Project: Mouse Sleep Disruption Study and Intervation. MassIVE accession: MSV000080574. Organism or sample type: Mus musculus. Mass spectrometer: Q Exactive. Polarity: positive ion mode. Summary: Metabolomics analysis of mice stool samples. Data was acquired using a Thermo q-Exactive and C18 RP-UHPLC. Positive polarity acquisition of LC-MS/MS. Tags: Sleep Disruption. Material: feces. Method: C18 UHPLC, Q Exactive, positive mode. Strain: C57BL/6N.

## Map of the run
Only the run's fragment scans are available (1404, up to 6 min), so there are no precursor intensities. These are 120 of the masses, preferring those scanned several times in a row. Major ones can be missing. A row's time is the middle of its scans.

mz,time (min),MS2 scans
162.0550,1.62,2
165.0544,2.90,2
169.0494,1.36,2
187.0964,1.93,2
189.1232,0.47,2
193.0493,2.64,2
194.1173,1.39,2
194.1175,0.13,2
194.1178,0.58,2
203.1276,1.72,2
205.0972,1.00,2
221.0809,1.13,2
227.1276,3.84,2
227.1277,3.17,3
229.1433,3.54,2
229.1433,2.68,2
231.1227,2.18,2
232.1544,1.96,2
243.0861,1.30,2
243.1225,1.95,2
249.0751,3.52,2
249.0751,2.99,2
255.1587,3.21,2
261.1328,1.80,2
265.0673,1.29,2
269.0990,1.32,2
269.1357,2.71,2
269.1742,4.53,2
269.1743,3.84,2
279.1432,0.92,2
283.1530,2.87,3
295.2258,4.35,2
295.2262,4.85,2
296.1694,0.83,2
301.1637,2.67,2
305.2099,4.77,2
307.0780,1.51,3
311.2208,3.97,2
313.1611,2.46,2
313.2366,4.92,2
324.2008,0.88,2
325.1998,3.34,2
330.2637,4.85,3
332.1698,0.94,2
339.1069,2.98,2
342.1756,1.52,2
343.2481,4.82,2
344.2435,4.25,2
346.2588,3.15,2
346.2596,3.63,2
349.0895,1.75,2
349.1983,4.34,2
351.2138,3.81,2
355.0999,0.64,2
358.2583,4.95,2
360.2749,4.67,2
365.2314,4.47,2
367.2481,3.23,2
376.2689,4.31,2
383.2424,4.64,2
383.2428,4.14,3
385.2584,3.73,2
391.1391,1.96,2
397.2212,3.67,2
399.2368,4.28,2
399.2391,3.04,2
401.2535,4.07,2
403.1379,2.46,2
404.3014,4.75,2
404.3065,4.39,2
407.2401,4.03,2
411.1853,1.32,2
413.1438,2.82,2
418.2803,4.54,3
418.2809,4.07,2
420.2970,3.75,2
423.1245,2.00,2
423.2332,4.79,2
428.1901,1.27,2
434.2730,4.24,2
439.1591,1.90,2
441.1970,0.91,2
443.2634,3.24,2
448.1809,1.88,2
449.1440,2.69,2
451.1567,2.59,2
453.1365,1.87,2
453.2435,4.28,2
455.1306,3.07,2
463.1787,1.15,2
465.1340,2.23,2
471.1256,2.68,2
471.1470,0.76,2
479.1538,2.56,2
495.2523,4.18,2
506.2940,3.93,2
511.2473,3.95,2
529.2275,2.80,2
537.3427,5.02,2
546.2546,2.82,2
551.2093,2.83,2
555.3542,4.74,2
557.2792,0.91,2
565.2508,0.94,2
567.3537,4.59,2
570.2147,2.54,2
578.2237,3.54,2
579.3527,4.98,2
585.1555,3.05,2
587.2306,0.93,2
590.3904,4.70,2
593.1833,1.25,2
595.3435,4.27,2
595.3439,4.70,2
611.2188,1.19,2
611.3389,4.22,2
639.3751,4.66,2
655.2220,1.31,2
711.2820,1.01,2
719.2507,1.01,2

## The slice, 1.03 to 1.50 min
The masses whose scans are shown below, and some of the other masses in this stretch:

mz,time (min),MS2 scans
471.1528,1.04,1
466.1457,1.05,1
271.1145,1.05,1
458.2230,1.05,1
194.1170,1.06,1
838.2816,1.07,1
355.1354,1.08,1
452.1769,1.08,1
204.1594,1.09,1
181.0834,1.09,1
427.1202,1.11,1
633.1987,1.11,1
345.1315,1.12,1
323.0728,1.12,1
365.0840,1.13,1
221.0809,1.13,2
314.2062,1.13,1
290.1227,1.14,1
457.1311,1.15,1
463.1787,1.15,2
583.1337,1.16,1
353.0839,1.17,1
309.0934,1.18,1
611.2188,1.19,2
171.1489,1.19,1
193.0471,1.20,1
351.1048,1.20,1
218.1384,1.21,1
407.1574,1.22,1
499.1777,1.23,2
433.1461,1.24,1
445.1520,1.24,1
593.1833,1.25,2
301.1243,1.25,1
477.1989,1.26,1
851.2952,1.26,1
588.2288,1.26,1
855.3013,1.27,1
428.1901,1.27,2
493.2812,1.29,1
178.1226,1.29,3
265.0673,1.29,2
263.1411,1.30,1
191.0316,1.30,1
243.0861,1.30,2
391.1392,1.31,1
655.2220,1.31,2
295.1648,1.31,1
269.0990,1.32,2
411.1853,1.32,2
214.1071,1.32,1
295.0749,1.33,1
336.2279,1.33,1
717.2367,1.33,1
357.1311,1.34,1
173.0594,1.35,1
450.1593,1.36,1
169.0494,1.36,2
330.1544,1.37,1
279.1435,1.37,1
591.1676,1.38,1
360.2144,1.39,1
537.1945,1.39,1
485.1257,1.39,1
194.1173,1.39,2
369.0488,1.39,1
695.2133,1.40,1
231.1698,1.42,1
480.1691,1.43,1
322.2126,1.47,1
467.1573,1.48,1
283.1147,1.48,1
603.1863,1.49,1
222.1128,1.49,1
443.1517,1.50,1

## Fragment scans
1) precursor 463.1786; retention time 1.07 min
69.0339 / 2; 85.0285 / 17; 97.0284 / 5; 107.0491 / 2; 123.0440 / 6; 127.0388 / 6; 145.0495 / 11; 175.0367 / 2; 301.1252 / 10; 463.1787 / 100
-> Ion formula probably C18H32NaO12+. Confidence 0.51.
Fragment ions: 463.1787 precursor; 301.1252 C12H22NaO7+; 145.0495 C6H9O4+; 127.0388 C6H7O3+; 123.0440 C7H7O2+; 107.0491 C7H7O+; 97.0284 C5H5O2+; 85.0285 C4H5O2+; 69.0339 C4H5O+

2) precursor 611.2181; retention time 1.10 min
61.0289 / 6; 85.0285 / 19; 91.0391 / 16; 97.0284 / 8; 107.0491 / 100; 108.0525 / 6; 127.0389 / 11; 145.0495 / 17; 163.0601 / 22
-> Likely formula C25H38O17 ([M+H]+, ion C25H39O17+). Confidence 0.89. Likely class: Organooxygen compounds.
Fragment ions: 163.0601 C6H11O5+; 145.0495 C6H9O4+; 127.0389 C6H7O3+; 107.0491 C7H7O+; 97.0284 C5H5O2+; 91.0391 C3H7O3+; 85.0285 C4H5O2+; 61.0289 C2H5O2+

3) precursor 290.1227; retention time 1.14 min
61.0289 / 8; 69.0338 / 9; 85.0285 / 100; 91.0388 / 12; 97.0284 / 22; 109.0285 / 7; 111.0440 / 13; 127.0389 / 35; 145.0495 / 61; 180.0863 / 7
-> Ion formula C12H20NO7+; adduct and structure open. Confidence 1.00.
Fragment ions: 180.0863 C6H14NO5+; 145.0495 C6H9O4+; 127.0389 C6H7O3+; 111.0440 C6H7O2+; 109.0285 C6H5O2+; 97.0284 C5H5O2+; 91.0388 C3H7O3+; 85.0285 C4H5O2+; 69.0338 C4H5O+; 61.0289 C2H5O2+

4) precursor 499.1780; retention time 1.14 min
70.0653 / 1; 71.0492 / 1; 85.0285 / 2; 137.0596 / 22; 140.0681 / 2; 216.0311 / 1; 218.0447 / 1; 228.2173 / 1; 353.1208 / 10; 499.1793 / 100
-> Losses from the precursor: C6H10O4 to 353.1208. By mass alone: 85.0285 C4H5O2+, 70.0653 C4H8N+. No formula scored well. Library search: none.

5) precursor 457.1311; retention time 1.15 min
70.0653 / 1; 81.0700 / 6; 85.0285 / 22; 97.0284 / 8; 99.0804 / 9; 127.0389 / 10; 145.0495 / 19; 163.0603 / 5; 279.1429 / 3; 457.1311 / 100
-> Likely formula C18H26O12 ([M+Na]+, ion C18H26NaO12+). Confidence 0.74.
Fragment ions: 457.1311 precursor; 279.1429 C12H23O7+; 163.0603 C6H11O5+; 145.0495 C6H9O4+; 127.0389 C6H7O3+; 99.0804 C6H11O+; 97.0284 C5H5O2+; 85.0285 C4H5O2+; 81.0700 C6H9+

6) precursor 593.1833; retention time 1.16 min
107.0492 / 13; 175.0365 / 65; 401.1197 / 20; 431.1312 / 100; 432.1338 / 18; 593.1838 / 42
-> Likely formula C26H34O14 ([M+Na]+, ion C26H34NaO14+). Confidence 0.97.
Fragment ions: 593.1838 precursor; 431.1312 C20H24NaO9+; 401.1197 C19H22NaO8+; 175.0365 C8H8NaO3+; 107.0492 C7H7O+

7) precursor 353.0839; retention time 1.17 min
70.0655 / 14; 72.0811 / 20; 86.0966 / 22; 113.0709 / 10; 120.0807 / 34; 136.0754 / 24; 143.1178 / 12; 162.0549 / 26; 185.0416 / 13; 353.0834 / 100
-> By mass alone: 120.0807 C8H10N+, 113.0709 C5H9N2O+, 86.0966 C5H12N+, 72.0811 C4H10N+, 70.0655 C4H8N+. Possible markers: 120.0807 (phenylalanine immonium), 86.0966 (leucine or isoleucine immonium), 70.0655 (proline immonium). Ranked ion formulas (unconfirmed): C12H13N6O7+ 0.14; C12H21N2O6S2+ 0.10. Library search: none.

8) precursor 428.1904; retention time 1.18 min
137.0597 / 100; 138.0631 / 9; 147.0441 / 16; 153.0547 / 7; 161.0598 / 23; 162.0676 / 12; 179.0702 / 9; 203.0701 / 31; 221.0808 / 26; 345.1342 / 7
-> Likely formula C20H26O9 ([M+NH4]+, ion C20H30NO9+). Confidence 0.96.
Possible structures for C20H26O9 [M+NH4]+ (probability): COc1cc(C(O)C(CO)Oc2ccc(C(O)C(O)CO)cc2OC)ccc1O 0.44; none of these 0.56
Fragment ions: 345.1342 C19H21O6+; 221.0808 C12H13O4+; 203.0701 C12H11O3+; 179.0702 C10H11O3+; 162.0676 C10H10O2+•; 161.0598 C10H9O2+; 153.0547 C8H9O3+; 147.0441 C9H7O2+; 137.0597 C8H9O2+

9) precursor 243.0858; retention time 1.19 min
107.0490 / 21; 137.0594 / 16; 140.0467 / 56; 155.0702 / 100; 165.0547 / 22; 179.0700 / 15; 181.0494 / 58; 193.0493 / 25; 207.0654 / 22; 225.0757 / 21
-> Best formula C11H14O6 as [M+H]+; not identified further.
Fragment ions: 225.0757 C11H13O5+ loss of H2O; 207.0654 C11H11O4+ loss of 2 H2O; 193.0493 C10H9O4+; 181.0494 C9H9O4+ loss of C2H6O2; 179.0700 C10H11O3+ loss of CH2O2 + H2O; 165.0547 C9H9O3+ loss of C2H6O3; 155.0702 C8H11O3+ loss of C3H4O3; 140.0467 C7H8O3+•; 137.0594 C8H9O2+; 107.0490 C7H7O+

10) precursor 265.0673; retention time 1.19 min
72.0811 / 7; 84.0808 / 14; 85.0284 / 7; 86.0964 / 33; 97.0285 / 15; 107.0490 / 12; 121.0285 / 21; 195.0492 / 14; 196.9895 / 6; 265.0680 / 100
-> Appears at about the same time as scan 9, and the two masses fit one molecule, C11H14O6, as [M+H]+ there and [M+Na]+ here. Without that clue: By mass alone: 97.0285 C5H5O2+, 85.0284 C4H5O2+. Ranked ion formulas (unconfirmed): C9H17N2O3S2+ 0.18. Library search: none.

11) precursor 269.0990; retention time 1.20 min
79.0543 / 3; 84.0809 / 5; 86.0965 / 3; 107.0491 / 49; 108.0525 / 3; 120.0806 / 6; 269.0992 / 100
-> By mass alone: 120.0806 C8H10N+, 79.0543 C6H7+. No formula scored well. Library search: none.

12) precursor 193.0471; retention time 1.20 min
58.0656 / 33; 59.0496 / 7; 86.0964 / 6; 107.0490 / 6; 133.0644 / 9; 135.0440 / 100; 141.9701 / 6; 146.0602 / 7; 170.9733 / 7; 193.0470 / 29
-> By mass alone: 59.0496 C3H7O+, 58.0656 C3H8N+. No formula scored well. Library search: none.

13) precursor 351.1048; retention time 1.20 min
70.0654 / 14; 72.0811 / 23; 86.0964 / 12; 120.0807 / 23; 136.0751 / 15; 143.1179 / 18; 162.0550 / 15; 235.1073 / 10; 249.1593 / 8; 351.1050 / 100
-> By mass alone: 120.0807 C8H10N+, 86.0964 C5H12N+, 72.0811 C4H10N+, 70.0654 C4H8N+. Possible markers: 120.0807 (phenylalanine immonium), 86.0964 (leucine or isoleucine immonium), 70.0654 (proline immonium). No formula scored well. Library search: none.

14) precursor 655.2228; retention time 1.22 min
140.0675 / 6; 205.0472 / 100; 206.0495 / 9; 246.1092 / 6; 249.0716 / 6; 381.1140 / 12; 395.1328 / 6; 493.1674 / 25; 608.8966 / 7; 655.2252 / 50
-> Likely formula C28H40O16 ([M+Na]+, ion C28H40NaO16+). Confidence 0.90.
Fragment ions: 655.2252 precursor; 493.1674 C22H30NaO11+; 381.1140 C16H22NaO9+; 205.0472 C9H10NaO4+

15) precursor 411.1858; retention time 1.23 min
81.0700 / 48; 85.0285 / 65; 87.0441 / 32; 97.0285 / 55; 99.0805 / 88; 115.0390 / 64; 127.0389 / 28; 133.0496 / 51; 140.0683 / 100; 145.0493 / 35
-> By mass alone: 115.0390 C5H7O3+, 99.0805 C6H11O+, 97.0285 C5H5O2+, 87.0441 C4H7O2+, 85.0285 C4H5O2+, 81.0700 C6H9+. No formula scored well. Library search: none.

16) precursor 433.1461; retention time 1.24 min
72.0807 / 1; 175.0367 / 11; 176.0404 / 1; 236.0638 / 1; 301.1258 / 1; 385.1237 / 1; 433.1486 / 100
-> Comes out with scan 8, and the two masses fit one molecule, C20H26O9, as [M+NH4]+ there and [M+Na]+ here. Tentatively COc1cc(C(O)C(CO)Oc2ccc(C(O)C(O)CO)cc2OC)ccc1O or a related isomer (C20H26O9, [M+Na]+). This ion alone may not settle the call. Confidence 0.51.
Fragment ions: 433.1486 precursor; 385.1237 C19H22NaO7+ loss of CH4O2; 301.1258 C12H22NaO7+; 175.0367 C8H8NaO3+

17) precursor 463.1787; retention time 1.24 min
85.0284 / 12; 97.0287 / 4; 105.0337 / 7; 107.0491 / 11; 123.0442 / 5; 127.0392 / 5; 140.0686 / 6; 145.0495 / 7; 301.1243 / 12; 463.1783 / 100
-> By mass alone: 127.0392 C6H7O3+, 123.0442 C7H7O2+, 97.0287 C5H5O2+, 85.0284 C4H5O2+. No formula scored well. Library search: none.

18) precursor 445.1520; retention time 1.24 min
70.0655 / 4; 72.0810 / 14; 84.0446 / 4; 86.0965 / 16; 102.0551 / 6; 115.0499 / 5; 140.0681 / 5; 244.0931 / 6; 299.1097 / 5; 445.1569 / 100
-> By mass alone: 115.0499 C4H7N2O2+, 102.0551 C4H8NO2+, 86.0965 C5H12N+, 84.0446 C4H6NO+, 72.0810 C4H10N+, 70.0655 C4H8N+. Possible markers: 86.0965 (leucine or isoleucine immonium), 84.0446 (glutamate or glutamine fragment), 70.0655 (proline immonium). No formula scored well. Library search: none.

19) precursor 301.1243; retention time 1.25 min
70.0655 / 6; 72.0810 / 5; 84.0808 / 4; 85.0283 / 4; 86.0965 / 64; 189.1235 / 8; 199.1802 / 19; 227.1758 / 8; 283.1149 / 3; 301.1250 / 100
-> By mass alone: 86.0965 C5H12N+, 85.0283 C4H5O2+, 84.0808 C5H10N+, 72.0810 C4H10N+, 70.0655 C4H8N+. Possible markers: 86.0965 (leucine or isoleucine immonium). No formula scored well. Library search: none.

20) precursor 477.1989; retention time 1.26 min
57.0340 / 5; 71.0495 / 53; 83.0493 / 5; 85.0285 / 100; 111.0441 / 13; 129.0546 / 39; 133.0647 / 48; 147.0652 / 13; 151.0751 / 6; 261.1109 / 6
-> By mass alone: 85.0285 C4H5O2+, 83.0493 C5H7O+, 71.0495 C4H7O+, 57.0340 C3H5O+. No formula scored well. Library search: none. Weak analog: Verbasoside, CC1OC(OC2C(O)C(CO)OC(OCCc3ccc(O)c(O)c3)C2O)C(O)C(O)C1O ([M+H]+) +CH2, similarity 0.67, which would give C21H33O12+.

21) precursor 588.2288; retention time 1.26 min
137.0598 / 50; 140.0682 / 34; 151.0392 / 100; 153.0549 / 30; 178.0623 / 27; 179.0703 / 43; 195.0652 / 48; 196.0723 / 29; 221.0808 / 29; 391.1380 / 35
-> Elutes with scan 6, and the two masses fit one molecule, C26H34O14, as [M+Na]+ there and [M+NH4]+ here. So this ion is probably C26H38NO14+.
Possible structures for C26H34O14 [M+NH4]+ (probability): COc1cc(C(O)C(O)CO)ccc1OC(CO)C(=O)c1ccc(OC2OC(CO)C(O)C(O)C2O)c(OC)c1 (in silico) 0.13; none of these 0.87
Fragment ions: 391.1380 C20H23O8+; 221.0808 C12H13O4+; 196.0723 C10H12O4+•; 195.0652 C10H11O4+; 179.0703 C10H11O3+; 178.0623 C10H10O3+•; 153.0549 C8H9O3+; 151.0392 C8H7O3+; 137.0598 C8H9O2+

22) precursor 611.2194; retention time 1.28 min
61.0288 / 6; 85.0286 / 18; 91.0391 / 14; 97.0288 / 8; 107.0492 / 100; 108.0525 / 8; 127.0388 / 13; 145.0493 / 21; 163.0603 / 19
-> Ion formula C25H39O17+; adduct and structure open. Confidence 0.97. Likely class: Organooxygen compounds.
Fragment ions: 163.0603 C6H11O5+; 145.0493 C6H9O4+; 127.0388 C6H7O3+; 107.0492 C7H7O+; 97.0288 C5H5O2+; 91.0391 C3H7O3+; 85.0286 C4H5O2+; 61.0288 C2H5O2+

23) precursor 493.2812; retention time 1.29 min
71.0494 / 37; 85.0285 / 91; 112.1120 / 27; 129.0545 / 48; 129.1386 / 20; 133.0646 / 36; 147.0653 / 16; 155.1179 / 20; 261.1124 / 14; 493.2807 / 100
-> Tentatively O=C1C2c3cc(ccc3OC2c2ccc(O)cc2)C2CC(O)=NCCCN1CCCCNCCCN2 or a related isomer (C28H36N4O4, [M+H]+). A better scan would help confirm this. Confidence 0.51.
Possible structures for C28H36N4O4 [M+H]+ (probability): O=C1C2c3cc(ccc3OC2c2ccc(O)cc2)C2CC(O)=NCCCN1CCCCNCCCN2 0.30; O=C1CC2NCCCNCCCCN(CCCN1)C(=O)C=Cc1ccc(O)c(c1)Oc1ccc2cc1 0.07; O=C1CC2NCCCNCCCCN(CCCN1)C(=O)C1c3c(cccc32)OC1c1ccc(O)cc1 0.04; none of these 0.59
Fragment ions: 493.2807 precursor; 155.1179 C8H15N2O+; 147.0653 C6H11O4+; 133.0646 C9H9O+; 129.1386 C7H17N2+; 129.0545 C6H9O3+; 112.1120 C7H14N+; 85.0285 C4H5O2+; 71.0494 C4H7O+

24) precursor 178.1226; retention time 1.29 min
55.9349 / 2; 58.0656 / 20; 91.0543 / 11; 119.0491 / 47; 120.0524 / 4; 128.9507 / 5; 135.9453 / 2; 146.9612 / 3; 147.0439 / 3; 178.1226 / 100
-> Likely trimethyl(phenacyl)azanium, C[N+](C)(C)CC(=O)c1ccccc1 (C11H16NO, [M]+). Confidence 0.76.
Possible structures for C11H16NO [M]+ (probability): trimethyl(phenacyl)azanium, C[N+](C)(C)CC(=O)c1ccccc1 0.76; none of these 0.24
Fragment ions: 178.1226 precursor; 119.0491 C8H7O+ from *CC(=O)c1ccccc1; 91.0543 C7H7+ loss of C4H9NO; 58.0656 C3H8N+ dimethyliminium

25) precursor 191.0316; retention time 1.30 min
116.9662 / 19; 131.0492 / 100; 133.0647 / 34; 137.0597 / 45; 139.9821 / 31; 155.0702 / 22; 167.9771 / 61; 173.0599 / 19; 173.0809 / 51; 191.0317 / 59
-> Ion formula C8H8NaO4+; adduct and structure open. This ion alone may not settle the call. Much of the strong signal is not assigned to this ion.

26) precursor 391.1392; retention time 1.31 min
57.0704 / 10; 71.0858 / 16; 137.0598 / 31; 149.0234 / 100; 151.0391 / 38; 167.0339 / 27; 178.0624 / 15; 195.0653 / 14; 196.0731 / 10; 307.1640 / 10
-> Likely formula C20H22O8 ([M+H]+, ion C20H23O8+). Confidence 0.87.
Fragment ions: 196.0731 C10H12O4+•; 195.0653 C10H11O4+; 178.0624 C10H10O3+•; 167.0339 C8H7O4+; 151.0391 C8H7O3+; 149.0234 C8H5O3+; 137.0598 C8H9O2+; 71.0858 C5H11+; 57.0704 C4H9+

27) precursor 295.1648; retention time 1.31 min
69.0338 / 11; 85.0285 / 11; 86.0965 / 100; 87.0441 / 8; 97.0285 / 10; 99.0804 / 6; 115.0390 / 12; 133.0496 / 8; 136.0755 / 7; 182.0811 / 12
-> Tentatively H-Leu-Tyr-OH, CC(C)CC(N)C(=O)NC(Cc1ccc(O)cc1)C(=O)O or a related isomer (C15H22N2O4, [M+H]+). Confidence 0.60. Likely class: Carboxylic acids and derivatives.
Fragment ions: 182.0811 C9H12NO3+; 136.0755 C8H10NO+; 133.0496 C5H9O4+; 115.0390 C5H7O3+; 99.0804 C6H11O+; 97.0285 C5H5O2+; 87.0441 C4H7O2+; 86.0965 C5H12N+; 85.0285 C4H5O2+; 69.0338 C4H5O+

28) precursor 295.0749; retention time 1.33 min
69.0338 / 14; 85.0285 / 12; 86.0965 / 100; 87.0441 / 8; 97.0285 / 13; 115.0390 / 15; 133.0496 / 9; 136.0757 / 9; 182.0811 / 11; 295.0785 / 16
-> Ranked ion formulas (unconfirmed): C13H15N2O4S+ 0.60. Top candidate: [M+H]+ of C13H14N2O4S. If C13H15N2O4S+: fragment formulas: 182.0811 C9H12NO3+, 136.0757 C8H10NO+, 133.0496 C5H9O4+, 115.0390 C5H7O3+, 97.0285 C5H5O2+, 87.0441 C4H7O2+, 85.0285 C4H5O2+, 69.0338 C4H5O+. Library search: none.

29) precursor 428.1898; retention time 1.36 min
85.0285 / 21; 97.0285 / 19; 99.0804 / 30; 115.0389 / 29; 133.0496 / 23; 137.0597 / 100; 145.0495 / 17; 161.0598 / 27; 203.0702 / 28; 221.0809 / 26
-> Appears at about the same time as scan 16, and together they fit one molecule, C20H26O9, as [M+Na]+ there and [M+NH4]+ here. Tentatively COc1cc(C(O)C(CO)Oc2ccc(C(O)C(O)CO)cc2OC)ccc1O or a related isomer (C20H26O9, [M+NH4]+). Confidence 0.52.
Possible structures for C20H26O9 [M+NH4]+ (probability): COc1cc(C(O)C(CO)Oc2ccc(C(O)C(O)CO)cc2OC)ccc1O 0.44; none of these 0.56
Fragment ions: 221.0809 C12H13O4+; 203.0702 C12H11O3+; 161.0598 C10H9O2+; 145.0495 C6H9O4+; 137.0597 C8H9O2+; 133.0496 C5H9O4+; 115.0389 C5H7O3+; 99.0804 C6H11O+; 97.0285 C5H5O2+; 85.0285 C4H5O2+

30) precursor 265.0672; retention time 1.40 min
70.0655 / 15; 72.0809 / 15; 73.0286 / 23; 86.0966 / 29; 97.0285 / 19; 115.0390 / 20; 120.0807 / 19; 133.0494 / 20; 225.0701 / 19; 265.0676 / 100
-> This mass peaks at the same time as that of scan 9, and together they fit one molecule, C11H14O6, as [M+H]+ there and [M+Na]+ here. Without that clue: By mass alone: 115.0390 C5H7O3+, 97.0285 C5H5O2+, 73.0286 C3H5O2+. Ranked ion formulas (unconfirmed): C8H13N2O8+ 0.12; C9H17N2O3S2+ 0.12. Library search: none.

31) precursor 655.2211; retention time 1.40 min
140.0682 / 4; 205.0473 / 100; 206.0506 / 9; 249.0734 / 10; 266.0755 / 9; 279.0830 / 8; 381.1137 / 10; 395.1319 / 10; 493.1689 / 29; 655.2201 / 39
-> Likely formula C28H40O16 ([M+Na]+, ion C28H40NaO16+). Confidence 0.90.
Fragment ions: 655.2201 precursor; 493.1689 C22H30NaO11+; 381.1137 C16H22NaO9+; 279.0830 C12H16NaO6+; 249.0734 C11H14NaO5+; 205.0473 C9H10NaO4+

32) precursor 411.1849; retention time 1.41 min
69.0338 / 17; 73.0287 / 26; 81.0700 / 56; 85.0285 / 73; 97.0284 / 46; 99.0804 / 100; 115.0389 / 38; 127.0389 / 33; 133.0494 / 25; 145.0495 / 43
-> Ion formula C17H31O11+; adduct and structure open. Confidence 0.98. Likely class: Fatty Acyls.
Fragment ions: 145.0495 C6H9O4+; 133.0494 C5H9O4+; 127.0389 C6H7O3+; 115.0389 C5H7O3+; 99.0804 C6H11O+; 97.0284 C5H5O2+; 85.0285 C4H5O2+; 81.0700 C6H9+; 73.0287 C3H5O2+; 69.0338 C4H5O+

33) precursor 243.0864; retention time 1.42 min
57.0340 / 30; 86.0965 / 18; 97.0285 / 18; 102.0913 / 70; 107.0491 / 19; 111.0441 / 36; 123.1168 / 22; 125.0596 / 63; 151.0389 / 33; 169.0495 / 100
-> Losses from the precursor: C5H8O4 to 111.0441, C6H10O4 to 97.0285. By mass alone: 97.0285 C5H5O2+, 57.0340 C3H5O+. No formula scored well. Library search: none.

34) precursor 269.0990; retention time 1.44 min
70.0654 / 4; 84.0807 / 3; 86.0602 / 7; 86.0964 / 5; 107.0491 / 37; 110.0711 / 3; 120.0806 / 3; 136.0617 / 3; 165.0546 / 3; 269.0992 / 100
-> By mass alone: 120.0806 C8H10N+, 110.0711 C5H8N3+, 86.0964 C5H12N+, 86.0602 C4H8NO+, 84.0807 C5H10N+. Ranked ion formulas (unconfirmed): C9H13N6O4+ 0.38. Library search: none.

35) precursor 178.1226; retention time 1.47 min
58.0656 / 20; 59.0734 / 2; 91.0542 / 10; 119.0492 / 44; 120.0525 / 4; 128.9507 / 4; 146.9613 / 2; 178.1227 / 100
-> Likely trimethyl(phenacyl)azanium, C[N+](C)(C)CC(=O)c1ccccc1 (C11H16NO, [M]+). A better scan would help confirm this. Confidence 0.72.
Possible structures for C11H16NO [M]+ (probability): trimethyl(phenacyl)azanium, C[N+](C)(C)CC(=O)c1ccccc1 0.72; none of these 0.28
Fragment ions: 178.1227 precursor; 119.0492 C8H7O+ from *CC(=O)c1ccccc1; 91.0542 C7H7+ loss of C4H9NO; 58.0656 C3H8N+ dimethyliminium

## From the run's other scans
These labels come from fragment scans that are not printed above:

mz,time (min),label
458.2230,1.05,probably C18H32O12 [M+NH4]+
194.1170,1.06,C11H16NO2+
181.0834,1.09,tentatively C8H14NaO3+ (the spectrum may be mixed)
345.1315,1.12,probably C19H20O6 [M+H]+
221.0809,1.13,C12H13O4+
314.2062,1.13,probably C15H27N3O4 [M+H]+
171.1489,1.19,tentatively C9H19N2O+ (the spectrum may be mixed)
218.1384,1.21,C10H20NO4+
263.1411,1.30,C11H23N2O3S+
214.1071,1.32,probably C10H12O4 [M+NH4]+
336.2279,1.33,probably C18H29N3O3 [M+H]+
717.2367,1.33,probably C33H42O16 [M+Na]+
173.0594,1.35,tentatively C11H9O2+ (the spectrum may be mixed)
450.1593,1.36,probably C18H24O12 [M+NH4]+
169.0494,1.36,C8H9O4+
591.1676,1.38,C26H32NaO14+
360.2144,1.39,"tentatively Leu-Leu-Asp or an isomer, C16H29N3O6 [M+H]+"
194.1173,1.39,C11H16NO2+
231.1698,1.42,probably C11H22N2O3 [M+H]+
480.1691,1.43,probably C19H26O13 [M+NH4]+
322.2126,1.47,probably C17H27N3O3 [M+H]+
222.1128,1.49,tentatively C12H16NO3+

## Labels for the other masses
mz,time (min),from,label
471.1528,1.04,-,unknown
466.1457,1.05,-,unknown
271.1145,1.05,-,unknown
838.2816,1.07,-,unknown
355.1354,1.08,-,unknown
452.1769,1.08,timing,probably [M+NH4]+ of the molecule that gives 457.1311 (C18H26O12)
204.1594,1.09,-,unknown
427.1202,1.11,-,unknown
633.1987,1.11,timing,probably [M+Na]+ of the molecule that gives 611.2188 (C25H38O17)
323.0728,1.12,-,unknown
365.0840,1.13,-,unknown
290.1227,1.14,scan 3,C12H20NO7+
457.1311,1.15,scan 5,probably C18H26O12 [M+Na]+
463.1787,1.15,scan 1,tentatively C18H32NaO12+
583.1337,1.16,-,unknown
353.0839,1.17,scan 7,unknown
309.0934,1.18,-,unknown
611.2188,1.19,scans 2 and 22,probably C25H38O17 [M+H]+
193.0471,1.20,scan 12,unknown
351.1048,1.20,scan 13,unknown
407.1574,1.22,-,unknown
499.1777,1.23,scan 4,unknown
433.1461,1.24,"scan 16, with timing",probably [M+Na]+ of the molecule that gives 428.1901 (C20H26O9)
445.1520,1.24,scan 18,unknown
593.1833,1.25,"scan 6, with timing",probably [M+Na]+ of the molecule that gives 588.2288 (C26H34O14)
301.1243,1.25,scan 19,unknown
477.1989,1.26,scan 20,unknown
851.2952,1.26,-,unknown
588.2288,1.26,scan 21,probably C26H34O14 [M+NH4]+
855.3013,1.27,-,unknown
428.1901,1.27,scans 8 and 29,"tentatively COc1cc(C(O)C(CO)Oc2ccc(C(O)C(O)CO)cc2OC)ccc1O or an isomer, C20H26O9 [M+NH4]+"
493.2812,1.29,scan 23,"tentatively O=C1C2c3cc(ccc3OC2c2ccc(O)cc2)C2CC(O)=NCCCN1CCCCNCCCN2 or an isomer, C28H36N4O4 [M+H]+"
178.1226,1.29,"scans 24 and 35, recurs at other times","likely trimethyl(phenacyl)azanium, C11H16NO [M]+ (perhaps background, or a peak's tail)"
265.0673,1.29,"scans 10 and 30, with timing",probably [M+Na]+ of the molecule that gives 243.0861 (C11H14O6)
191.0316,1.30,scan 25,probably C8H8NaO4+ (the spectrum may be mixed)
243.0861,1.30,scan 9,probably C11H14O6 [M+H]+
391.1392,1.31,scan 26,probably C20H22O8 [M+H]+
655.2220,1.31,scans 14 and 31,probably C28H40O16 [M+Na]+
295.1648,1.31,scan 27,"tentatively H-Leu-Tyr-OH or an isomer, C15H22N2O4 [M+H]+"
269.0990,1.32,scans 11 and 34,unknown
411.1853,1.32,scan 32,C17H31O11+
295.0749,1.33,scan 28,unknown
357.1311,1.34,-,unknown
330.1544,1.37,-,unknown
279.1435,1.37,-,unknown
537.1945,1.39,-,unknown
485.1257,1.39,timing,probably [M+Na]+ of the molecule that gives 480.1691 (C19H26O13)
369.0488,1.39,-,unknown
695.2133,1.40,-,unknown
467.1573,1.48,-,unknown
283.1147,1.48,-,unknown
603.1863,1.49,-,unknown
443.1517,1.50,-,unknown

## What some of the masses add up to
- At 1.15 min, 2 masses probably come from one molecule, C18H26O12: 457.1311 [M+Na]+ and 452.1769 [M+NH4]+.
- At 1.19 min, 2 masses probably come from one molecule, C25H38O17: 611.2188 [M+H]+ and 633.1987 [M+Na]+.
- At 1.26 min, 2 masses probably come from one molecule, C26H34O14: 588.2288 [M+NH4]+ and 593.1833 [M+Na]+.
- At 1.27 min, 2 masses probably come from one molecule, tentatively COc1cc(C(O)C(CO)Oc2ccc(C(O)C(O)CO)cc2OC)ccc1O or an isomer (C20H26O9): 428.1901 [M+NH4]+ and 433.1461 [M+Na]+.
- At 1.30 min, 2 masses probably come from one molecule, C11H14O6: 243.0861 [M+H]+ and 265.0673 [M+Na]+.
- At 1.43 min, 2 masses probably come from one molecule, C19H26O13: 480.1691 [M+NH4]+ and 485.1257 [M+Na]+.